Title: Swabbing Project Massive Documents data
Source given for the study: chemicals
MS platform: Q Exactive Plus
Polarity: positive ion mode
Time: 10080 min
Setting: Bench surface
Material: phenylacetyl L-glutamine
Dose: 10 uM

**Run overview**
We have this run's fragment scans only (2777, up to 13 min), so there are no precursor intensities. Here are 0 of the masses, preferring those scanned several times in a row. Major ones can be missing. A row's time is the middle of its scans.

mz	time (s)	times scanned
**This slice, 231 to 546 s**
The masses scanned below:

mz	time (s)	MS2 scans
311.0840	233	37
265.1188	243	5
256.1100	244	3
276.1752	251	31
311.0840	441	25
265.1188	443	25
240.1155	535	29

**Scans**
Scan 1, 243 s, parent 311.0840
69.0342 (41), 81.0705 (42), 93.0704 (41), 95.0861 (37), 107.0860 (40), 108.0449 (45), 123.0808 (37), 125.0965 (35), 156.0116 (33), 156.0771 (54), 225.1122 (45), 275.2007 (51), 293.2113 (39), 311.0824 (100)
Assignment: Likely Sulfadimethoxine, COc1cc(NS(=O)(=O)c2ccc(N)cc2)nc(OC)n1 or a close isomer (C12H14N4O4S, [M+H]+). Estimated probability 0.86. Class: Benzene and substituted derivatives. This scan alone may not settle the call.
Possible structures for C12H14N4O4S [M+H]+ (probability):
- Sulfadimethoxine, COc1cc(NS(=O)(=O)c2ccc(N)cc2)nc(OC)n1 (0.39)
- Sulfadoxine, COc1ncnc(NS(=O)(=O)c2ccc(N)cc2)c1OC (0.08)
- sulphamoprine, COc1cc(OC)nc(NS(=O)(=O)c2ccc(N)cc2)n1 (0.06)
- none of these (0.47)
Peak assignments:
- m/z 69.0342 C4H5O+
- m/z 81.0705 C6H9+
- m/z 93.0704 C7H9+
- m/z 95.0861 C7H11+
- m/z 107.0860 C8H11+
- m/z 108.0449 C6H6NO+
- m/z 123.0808 C8H11O+
- m/z 125.0965 C8H13O+
- m/z 156.0116 C6H6NO2S+
- m/z 156.0771 C6H10N3O2+
- m/z 225.1122 C10H15N3O3+•
- m/z 311.0824 precursor

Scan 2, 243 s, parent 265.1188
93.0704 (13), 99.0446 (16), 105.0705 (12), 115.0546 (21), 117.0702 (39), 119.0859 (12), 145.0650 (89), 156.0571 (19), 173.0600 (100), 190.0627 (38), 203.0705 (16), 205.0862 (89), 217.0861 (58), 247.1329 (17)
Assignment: Best ion formula, uncertain: C13H17N2O4+. Estimated probability 0.60.
Peak assignments:
- m/z 93.0704 C7H9+
- m/z 99.0446 C5H7O2+
- m/z 105.0705 C8H9+
- m/z 115.0546 C9H7+
- m/z 117.0702 C9H9+
- m/z 119.0859 C9H11+
- m/z 145.0650 C10H9O+
- m/z 156.0571 C11H8O+•
- m/z 173.0600 C11H9O2+ (loss of C2H8N2O2)
- m/z 190.0627 C11H10O3+•
- m/z 203.0705 C12H11O3+ (loss of CH6N2O)
- m/z 205.0862 C12H13O3+ (loss of CH4N2O)

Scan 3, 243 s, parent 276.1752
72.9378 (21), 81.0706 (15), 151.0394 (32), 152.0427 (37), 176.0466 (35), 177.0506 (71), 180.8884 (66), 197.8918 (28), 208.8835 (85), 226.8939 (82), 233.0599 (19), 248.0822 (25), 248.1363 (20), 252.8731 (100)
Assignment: Best ion formula, uncertain: C20H22N+. This scan alone may not settle the call. Much of the strong signal is not assigned to this ion.

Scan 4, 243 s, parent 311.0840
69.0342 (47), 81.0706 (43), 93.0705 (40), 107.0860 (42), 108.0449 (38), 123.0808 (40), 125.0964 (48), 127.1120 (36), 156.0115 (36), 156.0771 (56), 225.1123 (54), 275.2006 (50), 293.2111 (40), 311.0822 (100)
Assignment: Likely Sulfadimethoxine, COc1cc(NS(=O)(=O)c2ccc(N)cc2)nc(OC)n1 or a close isomer (C12H14N4O4S, [M+H]+). Estimated probability 0.86. Class: Benzene and substituted derivatives. This scan alone may not settle the call.
Possible structures for C12H14N4O4S [M+H]+ (probability):
- Sulfadimethoxine, COc1cc(NS(=O)(=O)c2ccc(N)cc2)nc(OC)n1 (0.35)
- Sulfadoxine, COc1ncnc(NS(=O)(=O)c2ccc(N)cc2)c1OC (0.07)
- sulphamoprine, COc1cc(OC)nc(NS(=O)(=O)c2ccc(N)cc2)n1 (0.05)
- none of these (0.53)
Peak assignments:
- m/z 69.0342 C4H5O+
- m/z 81.0706 C6H9+
- m/z 93.0705 C7H9+
- m/z 107.0860 C8H11+
- m/z 108.0449 C6H6NO+
- m/z 123.0808 C8H11O+
- m/z 125.0964 C8H13O+
- m/z 156.0115 C6H6NO2S+
- m/z 156.0771 C6H10N3O2+
- m/z 225.1123 C10H15N3O3+•
- m/z 311.0822 precursor

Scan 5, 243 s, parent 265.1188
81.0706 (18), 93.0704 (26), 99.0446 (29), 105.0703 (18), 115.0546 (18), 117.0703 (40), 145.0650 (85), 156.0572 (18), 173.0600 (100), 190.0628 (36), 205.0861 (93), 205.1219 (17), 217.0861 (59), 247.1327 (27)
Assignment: Best ion formula, uncertain: C13H17N2O4+. Estimated probability 0.60.
Peak assignments:
- m/z 81.0706 C6H9+
- m/z 93.0704 C7H9+
- m/z 99.0446 C5H7O2+
- m/z 105.0703 C8H9+
- m/z 115.0546 C9H7+
- m/z 117.0703 C9H9+
- m/z 145.0650 C10H9O+
- m/z 156.0572 C11H8O+•
- m/z 173.0600 C11H9O2+ (loss of C2H8N2O2)
- m/z 190.0628 C11H10O3+•
- m/z 205.0861 C12H13O3+ (loss of CH4N2O)

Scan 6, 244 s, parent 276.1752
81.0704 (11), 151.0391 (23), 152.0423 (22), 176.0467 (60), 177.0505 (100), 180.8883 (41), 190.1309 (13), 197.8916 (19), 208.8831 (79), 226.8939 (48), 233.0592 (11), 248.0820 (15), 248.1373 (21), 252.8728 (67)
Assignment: Best ion formula, uncertain: C20H22N+. This scan alone may not settle the call. Much of the strong signal is not assigned to this ion.

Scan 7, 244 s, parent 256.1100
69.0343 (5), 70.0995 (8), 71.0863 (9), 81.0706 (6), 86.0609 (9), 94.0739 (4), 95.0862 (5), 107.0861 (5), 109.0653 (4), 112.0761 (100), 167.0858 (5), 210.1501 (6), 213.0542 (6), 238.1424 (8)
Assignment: Best ion formula, uncertain: C13H19ClNO2+. The call may need more than this one scan. Estimated probability 0.54.
Possible structures for C13H18ClNO2 [M+H]+ (probability):
- Radafaxine, CC1NC(C)(C)COC1(O)c1cccc(Cl)c1 (0.12)
- hydroxybupropion, CC(NC(C)(C)CO)C(=O)c1cccc(Cl)c1 (0.03)
- none of these (0.85)
Peak assignments:
- m/z 69.0343 C4H5O+
- m/z 71.0863 C5H11+
- m/z 81.0706 C6H9+
- m/z 86.0609 C4H8NO+
- m/z 95.0862 C7H11+
- m/z 107.0861 C8H11+
- m/z 109.0653 C7H9O+
- m/z 112.0761 C6H10NO+

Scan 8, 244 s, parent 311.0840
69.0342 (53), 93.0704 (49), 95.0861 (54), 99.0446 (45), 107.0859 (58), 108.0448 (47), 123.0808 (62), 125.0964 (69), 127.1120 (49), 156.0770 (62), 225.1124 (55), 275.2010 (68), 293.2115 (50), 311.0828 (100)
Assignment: Likely Sulfadimethoxine, COc1cc(NS(=O)(=O)c2ccc(N)cc2)nc(OC)n1 or a close isomer (C12H14N4O4S, [M+H]+). Estimated probability 0.87. Class: Benzene and substituted derivatives. This scan alone may not settle the call.
Possible structures for C12H14N4O4S [M+H]+ (probability):
- Sulfadimethoxine, COc1cc(NS(=O)(=O)c2ccc(N)cc2)nc(OC)n1 (0.39)
- Sulfadoxine, COc1ncnc(NS(=O)(=O)c2ccc(N)cc2)c1OC (0.08)
- sulphamoprine, COc1cc(OC)nc(NS(=O)(=O)c2ccc(N)cc2)n1 (0.06)
- none of these (0.47)
Peak assignments:
- m/z 69.0342 C4H5O+
- m/z 93.0704 C7H9+
- m/z 95.0861 C7H11+
- m/z 99.0446 C5H7O2+
- m/z 107.0859 C8H11+
- m/z 108.0448 C6H6NO+
- m/z 123.0808 C8H11O+
- m/z 125.0964 C8H13O+
- m/z 156.0770 C6H10N3O2+
- m/z 225.1124 C10H15N3O3+•
- m/z 311.0828 precursor

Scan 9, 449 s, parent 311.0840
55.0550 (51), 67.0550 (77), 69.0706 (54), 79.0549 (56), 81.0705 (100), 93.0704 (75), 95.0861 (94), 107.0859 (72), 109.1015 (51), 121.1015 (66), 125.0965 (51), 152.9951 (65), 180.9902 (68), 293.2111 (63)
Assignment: Ranked ion formulas (unconfirmed): C18H16O3P+ 0.51; C19H16ClO2+ 0.18. Top candidate: [M+H]+ of C18H15O3P. If C18H16O3P+: fragments: 107.0859 C8H11+, 93.0704 C7H9+, 81.0705 C6H9+, 79.0549 C6H7+, 69.0706 C5H9+, 67.0550 C5H7+, 55.0550 C4H7+. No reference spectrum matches.

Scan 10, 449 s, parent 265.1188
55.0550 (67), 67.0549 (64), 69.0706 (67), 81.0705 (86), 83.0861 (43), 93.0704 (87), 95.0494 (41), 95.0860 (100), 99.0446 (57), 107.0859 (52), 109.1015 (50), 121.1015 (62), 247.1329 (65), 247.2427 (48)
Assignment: Likely formula C13H16N2O4 ([M+H]+, ion C13H17N2O4+). This scan alone may not settle the call. Estimated probability 0.73.
Possible structures for C13H16N2O4 [M+H]+ (probability):
- Phenylacetylglutamine, NC(=O)CCC(NC(=O)Cc1ccccc1)C(=O)O (0.23)
- none of these (0.77)
Peak assignments:
- m/z 55.0550 C4H7+
- m/z 67.0549 C5H7+
- m/z 69.0706 C5H9+
- m/z 81.0705 C6H9+
- m/z 83.0861 C6H11+
- m/z 93.0704 C7H9+
- m/z 95.0494 C6H7O+
- m/z 95.0860 C7H11+
- m/z 99.0446 C5H7O2+
- m/z 107.0859 C8H11+
- m/z 109.1015 C8H13+

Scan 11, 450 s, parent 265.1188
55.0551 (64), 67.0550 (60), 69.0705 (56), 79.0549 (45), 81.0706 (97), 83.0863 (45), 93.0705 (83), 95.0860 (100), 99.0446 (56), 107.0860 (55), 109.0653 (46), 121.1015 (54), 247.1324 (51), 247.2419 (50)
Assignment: Likely formula C13H16N2O4 ([M+H]+, ion C13H17N2O4+). This scan alone may not settle the call. Estimated probability 0.73.
Possible structures for C13H16N2O4 [M+H]+ (probability):
- Phenylacetylglutamine, NC(=O)CCC(NC(=O)Cc1ccccc1)C(=O)O (0.23)
- none of these (0.77)
Peak assignments:
- m/z 55.0551 C4H7+
- m/z 67.0550 C5H7+
- m/z 69.0705 C5H9+
- m/z 79.0549 C6H7+
- m/z 81.0706 C6H9+
- m/z 83.0863 C6H11+
- m/z 93.0705 C7H9+
- m/z 95.0860 C7H11+
- m/z 99.0446 C5H7O2+
- m/z 107.0860 C8H11+
- m/z 109.0653 C7H9O+

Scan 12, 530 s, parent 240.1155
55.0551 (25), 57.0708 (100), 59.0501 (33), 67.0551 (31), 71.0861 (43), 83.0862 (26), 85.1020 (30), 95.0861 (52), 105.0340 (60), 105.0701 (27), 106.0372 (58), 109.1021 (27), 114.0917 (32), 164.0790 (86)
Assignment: Best ion formula, uncertain: C13H19ClNO+. This scan alone may not settle the call. Estimated probability 0.72.
Peak assignments:
- m/z 55.0551 C4H7+
- m/z 57.0708 C4H9+
- m/z 59.0501 C3H7O+
- m/z 67.0551 C5H7+
- m/z 71.0861 C5H11+
- m/z 83.0862 C6H11+
- m/z 85.1020 C6H13+
- m/z 95.0861 C7H11+
- m/z 105.0340 C7H5O+
- m/z 105.0701 C8H9+
- m/z 109.1021 C8H13+
- m/z 114.0917 C6H12NO+

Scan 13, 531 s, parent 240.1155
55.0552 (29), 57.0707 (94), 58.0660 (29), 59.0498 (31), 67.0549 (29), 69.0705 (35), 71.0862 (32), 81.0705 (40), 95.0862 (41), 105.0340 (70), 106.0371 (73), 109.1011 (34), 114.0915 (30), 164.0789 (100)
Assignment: Best ion formula, uncertain: C13H19ClNO+. This scan alone may not settle the call. Estimated probability 0.72.
Peak assignments:
- m/z 55.0552 C4H7+
- m/z 57.0707 C4H9+
- m/z 58.0660 C3H8N+
- m/z 59.0498 C3H7O+
- m/z 67.0549 C5H7+
- m/z 69.0705 C5H9+
- m/z 71.0862 C5H11+
- m/z 81.0705 C6H9+
- m/z 95.0862 C7H11+
- m/z 105.0340 C7H5O+
- m/z 109.1011 C8H13+
- m/z 114.0915 C6H12NO+

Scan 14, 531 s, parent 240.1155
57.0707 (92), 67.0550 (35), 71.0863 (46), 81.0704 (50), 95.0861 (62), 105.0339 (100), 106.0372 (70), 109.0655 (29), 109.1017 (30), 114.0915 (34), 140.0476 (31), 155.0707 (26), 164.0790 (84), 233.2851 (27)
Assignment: Best ion formula, uncertain: C13H19ClNO+. This scan alone may not settle the call. Estimated probability 0.72.
Peak assignments:
- m/z 57.0707 C4H9+
- m/z 67.0550 C5H7+
- m/z 71.0863 C5H11+
- m/z 81.0704 C6H9+
- m/z 95.0861 C7H11+
- m/z 105.0339 C7H5O+
- m/z 109.0655 C7H9O+
- m/z 109.1017 C8H13+
- m/z 114.0915 C6H12NO+

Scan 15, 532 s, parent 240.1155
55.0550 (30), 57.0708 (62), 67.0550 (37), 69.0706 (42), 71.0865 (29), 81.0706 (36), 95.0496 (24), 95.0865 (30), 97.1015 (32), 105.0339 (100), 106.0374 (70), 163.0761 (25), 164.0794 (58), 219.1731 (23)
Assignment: Best ion formula, uncertain: C13H19ClNO+. This scan alone may not settle the call. Estimated probability 0.72.
Peak assignments:
- m/z 55.0550 C4H7+
- m/z 57.0708 C4H9+
- m/z 67.0550 C5H7+
- m/z 69.0706 C5H9+
- m/z 71.0865 C5H11+
- m/z 81.0706 C6H9+
- m/z 95.0496 C6H7O+
- m/z 95.0865 C7H11+
- m/z 97.1015 C7H13+
- m/z 105.0339 C7H5O+

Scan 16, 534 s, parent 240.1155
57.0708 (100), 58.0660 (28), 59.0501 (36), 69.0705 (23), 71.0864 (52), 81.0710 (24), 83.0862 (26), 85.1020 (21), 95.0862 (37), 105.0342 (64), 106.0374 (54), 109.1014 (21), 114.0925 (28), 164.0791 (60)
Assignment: Best ion formula, uncertain: C13H19ClNO+. This scan alone may not settle the call. Estimated probability 0.72.
Peak assignments:
- m/z 57.0708 C4H9+
- m/z 58.0660 C3H8N+
- m/z 59.0501 C3H7O+
- m/z 69.0705 C5H9+
- m/z 71.0864 C5H11+
- m/z 81.0710 C6H9+
- m/z 83.0862 C6H11+
- m/z 85.1020 C6H13+
- m/z 95.0862 C7H11+
- m/z 105.0342 C7H5O+
- m/z 109.1014 C8H13+
- m/z 114.0925 C6H12NO+

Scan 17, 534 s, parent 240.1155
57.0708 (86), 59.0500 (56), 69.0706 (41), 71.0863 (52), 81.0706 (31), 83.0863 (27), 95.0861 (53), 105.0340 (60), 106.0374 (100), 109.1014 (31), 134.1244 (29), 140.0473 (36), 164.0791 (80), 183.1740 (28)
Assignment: Best ion formula, uncertain: C13H19ClNO+. This scan alone may not settle the call. Estimated probability 0.72.
Peak assignments:
- m/z 57.0708 C4H9+
- m/z 59.0500 C3H7O+
- m/z 69.0706 C5H9+
- m/z 71.0863 C5H11+
- m/z 81.0706 C6H9+
- m/z 83.0863 C6H11+
- m/z 95.0861 C7H11+
- m/z 105.0340 C7H5O+
- m/z 109.1014 C8H13+

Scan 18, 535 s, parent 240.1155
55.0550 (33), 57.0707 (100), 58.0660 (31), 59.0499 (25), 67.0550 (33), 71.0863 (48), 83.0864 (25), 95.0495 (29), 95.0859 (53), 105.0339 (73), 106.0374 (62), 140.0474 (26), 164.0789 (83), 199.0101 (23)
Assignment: Best ion formula, uncertain: C13H19ClNO+. This scan alone may not settle the call. Estimated probability 0.72.
Peak assignments:
- m/z 55.0550 C4H7+
- m/z 57.0707 C4H9+
- m/z 58.0660 C3H8N+
- m/z 59.0499 C3H7O+
- m/z 67.0550 C5H7+
- m/z 71.0863 C5H11+
- m/z 83.0864 C6H11+
- m/z 95.0495 C6H7O+
- m/z 95.0859 C7H11+
- m/z 105.0339 C7H5O+

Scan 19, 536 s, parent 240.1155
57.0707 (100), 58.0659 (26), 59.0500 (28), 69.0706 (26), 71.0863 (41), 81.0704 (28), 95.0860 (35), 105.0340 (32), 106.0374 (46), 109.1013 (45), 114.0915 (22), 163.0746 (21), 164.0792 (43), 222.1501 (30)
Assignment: Best ion formula, uncertain: C13H19ClNO+. This scan alone may not settle the call. Estimated probability 0.72.
Peak assignments:
- m/z 57.0707 C4H9+
- m/z 58.0659 C3H8N+
- m/z 59.0500 C3H7O+
- m/z 69.0706 C5H9+
- m/z 71.0863 C5H11+
- m/z 81.0704 C6H9+
- m/z 95.0860 C7H11+
- m/z 105.0340 C7H5O+
- m/z 109.1013 C8H13+
- m/z 114.0915 C6H12NO+

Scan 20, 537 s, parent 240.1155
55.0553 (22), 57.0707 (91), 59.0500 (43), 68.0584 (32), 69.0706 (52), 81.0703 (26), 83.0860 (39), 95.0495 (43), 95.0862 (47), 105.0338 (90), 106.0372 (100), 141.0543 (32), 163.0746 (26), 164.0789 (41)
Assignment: Best ion formula, uncertain: C13H19ClNO+. This scan alone may not settle the call. Estimated probability 0.72.
Peak assignments:
- m/z 55.0553 C4H7+
- m/z 57.0707 C4H9+
- m/z 59.0500 C3H7O+
- m/z 69.0706 C5H9+
- m/z 81.0703 C6H9+
- m/z 83.0860 C6H11+
- m/z 95.0495 C6H7O+
- m/z 95.0862 C7H11+
- m/z 105.0338 C7H5O+

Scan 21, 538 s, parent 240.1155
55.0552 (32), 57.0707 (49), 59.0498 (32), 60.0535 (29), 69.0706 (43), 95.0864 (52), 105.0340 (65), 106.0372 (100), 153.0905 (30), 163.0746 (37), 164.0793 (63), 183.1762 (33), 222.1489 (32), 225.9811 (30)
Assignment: Best ion formula, uncertain: C13H19ClNO+. This scan alone may not settle the call.

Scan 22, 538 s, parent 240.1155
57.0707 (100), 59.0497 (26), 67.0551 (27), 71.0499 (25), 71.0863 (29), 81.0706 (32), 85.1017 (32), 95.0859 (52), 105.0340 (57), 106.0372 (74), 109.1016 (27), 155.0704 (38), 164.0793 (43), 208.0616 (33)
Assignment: Best ion formula, uncertain: C13H19ClNO+. This scan alone may not settle the call. Estimated probability 0.72.
Peak assignments:
- m/z 57.0707 C4H9+
- m/z 59.0497 C3H7O+
- m/z 67.0551 C5H7+
- m/z 71.0499 C4H7O+
- m/z 71.0863 C5H11+
- m/z 81.0706 C6H9+
- m/z 85.1017 C6H13+
- m/z 95.0859 C7H11+
- m/z 105.0340 C7H5O+
- m/z 109.1016 C8H13+

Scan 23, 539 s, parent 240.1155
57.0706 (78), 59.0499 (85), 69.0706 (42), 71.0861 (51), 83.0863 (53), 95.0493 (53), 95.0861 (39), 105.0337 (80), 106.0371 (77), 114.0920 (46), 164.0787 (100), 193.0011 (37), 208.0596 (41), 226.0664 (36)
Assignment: Best ion formula, uncertain: C13H19ClNO+. This scan alone may not settle the call. Estimated probability 0.72.
Peak assignments:
- m/z 57.0706 C4H9+
- m/z 59.0499 C3H7O+
- m/z 69.0706 C5H9+
- m/z 71.0861 C5H11+
- m/z 83.0863 C6H11+
- m/z 95.0493 C6H7O+
- m/z 95.0861 C7H11+
- m/z 105.0337 C7H5O+
- m/z 114.0920 C6H12NO+

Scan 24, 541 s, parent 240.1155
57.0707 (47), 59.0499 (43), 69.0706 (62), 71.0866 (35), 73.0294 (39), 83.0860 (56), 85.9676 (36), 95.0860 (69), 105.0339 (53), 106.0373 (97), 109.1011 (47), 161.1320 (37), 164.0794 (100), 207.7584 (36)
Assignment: Best ion formula, uncertain: C13H19ClNO+. Estimated probability 0.74.
Peak assignments:
- m/z 57.0707 C4H9+
- m/z 59.0499 C3H7O+
- m/z 69.0706 C5H9+
- m/z 71.0866 C5H11+
- m/z 83.0860 C6H11+
- m/z 95.0860 C7H11+
- m/z 105.0339 C7H5O+
- m/z 109.1011 C8H13+
- m/z 161.1320 C12H17+ (loss of CH2ClNO)

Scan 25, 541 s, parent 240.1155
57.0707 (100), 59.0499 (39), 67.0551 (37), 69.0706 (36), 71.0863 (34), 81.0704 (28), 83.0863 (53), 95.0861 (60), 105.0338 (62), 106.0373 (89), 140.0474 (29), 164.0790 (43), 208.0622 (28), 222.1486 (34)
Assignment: Best ion formula, uncertain: C13H19ClNO+. This scan alone may not settle the call. Estimated probability 0.72.
Peak assignments:
- m/z 57.0707 C4H9+
- m/z 59.0499 C3H7O+
- m/z 67.0551 C5H7+
- m/z 69.0706 C5H9+
- m/z 71.0863 C5H11+
- m/z 81.0704 C6H9+
- m/z 83.0863 C6H11+
- m/z 95.0861 C7H11+
- m/z 105.0338 C7H5O+

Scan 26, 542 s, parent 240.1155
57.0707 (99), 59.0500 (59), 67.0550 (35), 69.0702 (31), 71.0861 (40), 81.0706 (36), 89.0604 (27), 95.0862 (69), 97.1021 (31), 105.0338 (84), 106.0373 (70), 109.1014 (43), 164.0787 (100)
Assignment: Best ion formula, uncertain: C13H19ClNO+. This scan alone may not settle the call. Estimated probability 0.72.
Peak assignments:
- m/z 57.0707 C4H9+
- m/z 59.0500 C3H7O+
- m/z 67.0550 C5H7+
- m/z 69.0702 C5H9+
- m/z 71.0861 C5H11+
- m/z 81.0706 C6H9+
- m/z 95.0862 C7H11+
- m/z 97.1021 C7H13+
- m/z 105.0338 C7H5O+
- m/z 109.1014 C8H13+

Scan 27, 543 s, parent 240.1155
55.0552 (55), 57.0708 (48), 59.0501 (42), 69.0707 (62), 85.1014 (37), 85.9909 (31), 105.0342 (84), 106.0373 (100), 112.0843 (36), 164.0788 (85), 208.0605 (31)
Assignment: Best ion formula, uncertain: C13H19ClNO+. This scan alone may not settle the call. Estimated probability 0.72.
Peak assignments:
- m/z 55.0552 C4H7+
- m/z 57.0708 C4H9+
- m/z 59.0501 C3H7O+
- m/z 69.0707 C5H9+
- m/z 85.1014 C6H13+
- m/z 105.0342 C7H5O+

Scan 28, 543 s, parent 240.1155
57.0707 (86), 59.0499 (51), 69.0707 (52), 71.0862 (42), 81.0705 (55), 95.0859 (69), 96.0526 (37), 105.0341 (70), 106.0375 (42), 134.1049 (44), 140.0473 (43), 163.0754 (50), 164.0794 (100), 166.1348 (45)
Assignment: Best ion formula, uncertain: C13H19ClNO+. This scan alone may not settle the call. Estimated probability 0.72.
Peak assignments:
- m/z 57.0707 C4H9+
- m/z 59.0499 C3H7O+
- m/z 69.0707 C5H9+
- m/z 71.0862 C5H11+
- m/z 81.0705 C6H9+
- m/z 95.0859 C7H11+
- m/z 105.0341 C7H5O+

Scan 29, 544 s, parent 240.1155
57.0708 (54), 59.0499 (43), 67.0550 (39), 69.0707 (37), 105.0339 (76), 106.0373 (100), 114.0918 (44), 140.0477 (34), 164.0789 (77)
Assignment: Best ion formula, uncertain: C13H19ClNO+. Estimated probability 0.65.
Possible structures for C13H18ClNO [M+H]+ (probability):
- N-(6-chlorohexyl)benzamide, O=C(NCCCCCCCl)c1ccccc1 (0.31)
- none of these (0.69)
Peak assignments:
- m/z 57.0708 C4H9+
- m/z 59.0499 C3H7O+
- m/z 67.0550 C5H7+
- m/z 69.0707 C5H9+
- m/z 105.0339 C7H5O+
- m/z 114.0918 C6H12NO+

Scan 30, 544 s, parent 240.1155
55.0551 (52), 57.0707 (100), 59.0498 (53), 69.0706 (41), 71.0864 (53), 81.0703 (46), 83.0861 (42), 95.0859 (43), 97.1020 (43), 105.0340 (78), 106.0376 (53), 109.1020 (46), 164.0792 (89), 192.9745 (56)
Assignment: Best ion formula, uncertain: C13H19ClNO+. This scan alone may not settle the call. Estimated probability 0.72.
Peak assignments:
- m/z 55.0551 C4H7+
- m/z 57.0707 C4H9+
- m/z 59.0498 C3H7O+
- m/z 69.0706 C5H9+
- m/z 71.0864 C5H11+
- m/z 81.0703 C6H9+
- m/z 83.0861 C6H11+
- m/z 95.0859 C7H11+
- m/z 97.1020 C7H13+
- m/z 105.0340 C7H5O+
- m/z 109.1020 C8H13+

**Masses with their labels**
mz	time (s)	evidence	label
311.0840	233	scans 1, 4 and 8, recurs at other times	likely Sulfadimethoxine or an isomer, C12H14N4O4S [M+H]+, often an added standard (perhaps background, or a peak's tail)
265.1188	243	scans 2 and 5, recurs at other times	tentatively C13H17N2O4+ (perhaps background, or a peak's tail)
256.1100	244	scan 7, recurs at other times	tentatively C13H19ClNO2+ (perhaps background, or a peak's tail)
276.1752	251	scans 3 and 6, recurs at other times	tentatively C20H22N+ (the spectrum may be mixed) (perhaps background, or a peak's tail)
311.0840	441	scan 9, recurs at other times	unknown (perhaps background, or a peak's tail)
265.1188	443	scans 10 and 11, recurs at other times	probably C13H16N2O4 [M+H]+ (perhaps background, or a peak's tail)
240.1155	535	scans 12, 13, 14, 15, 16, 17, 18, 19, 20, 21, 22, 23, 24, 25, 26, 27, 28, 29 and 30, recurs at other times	tentatively C13H19ClNO+ (perhaps background, or a peak's tail)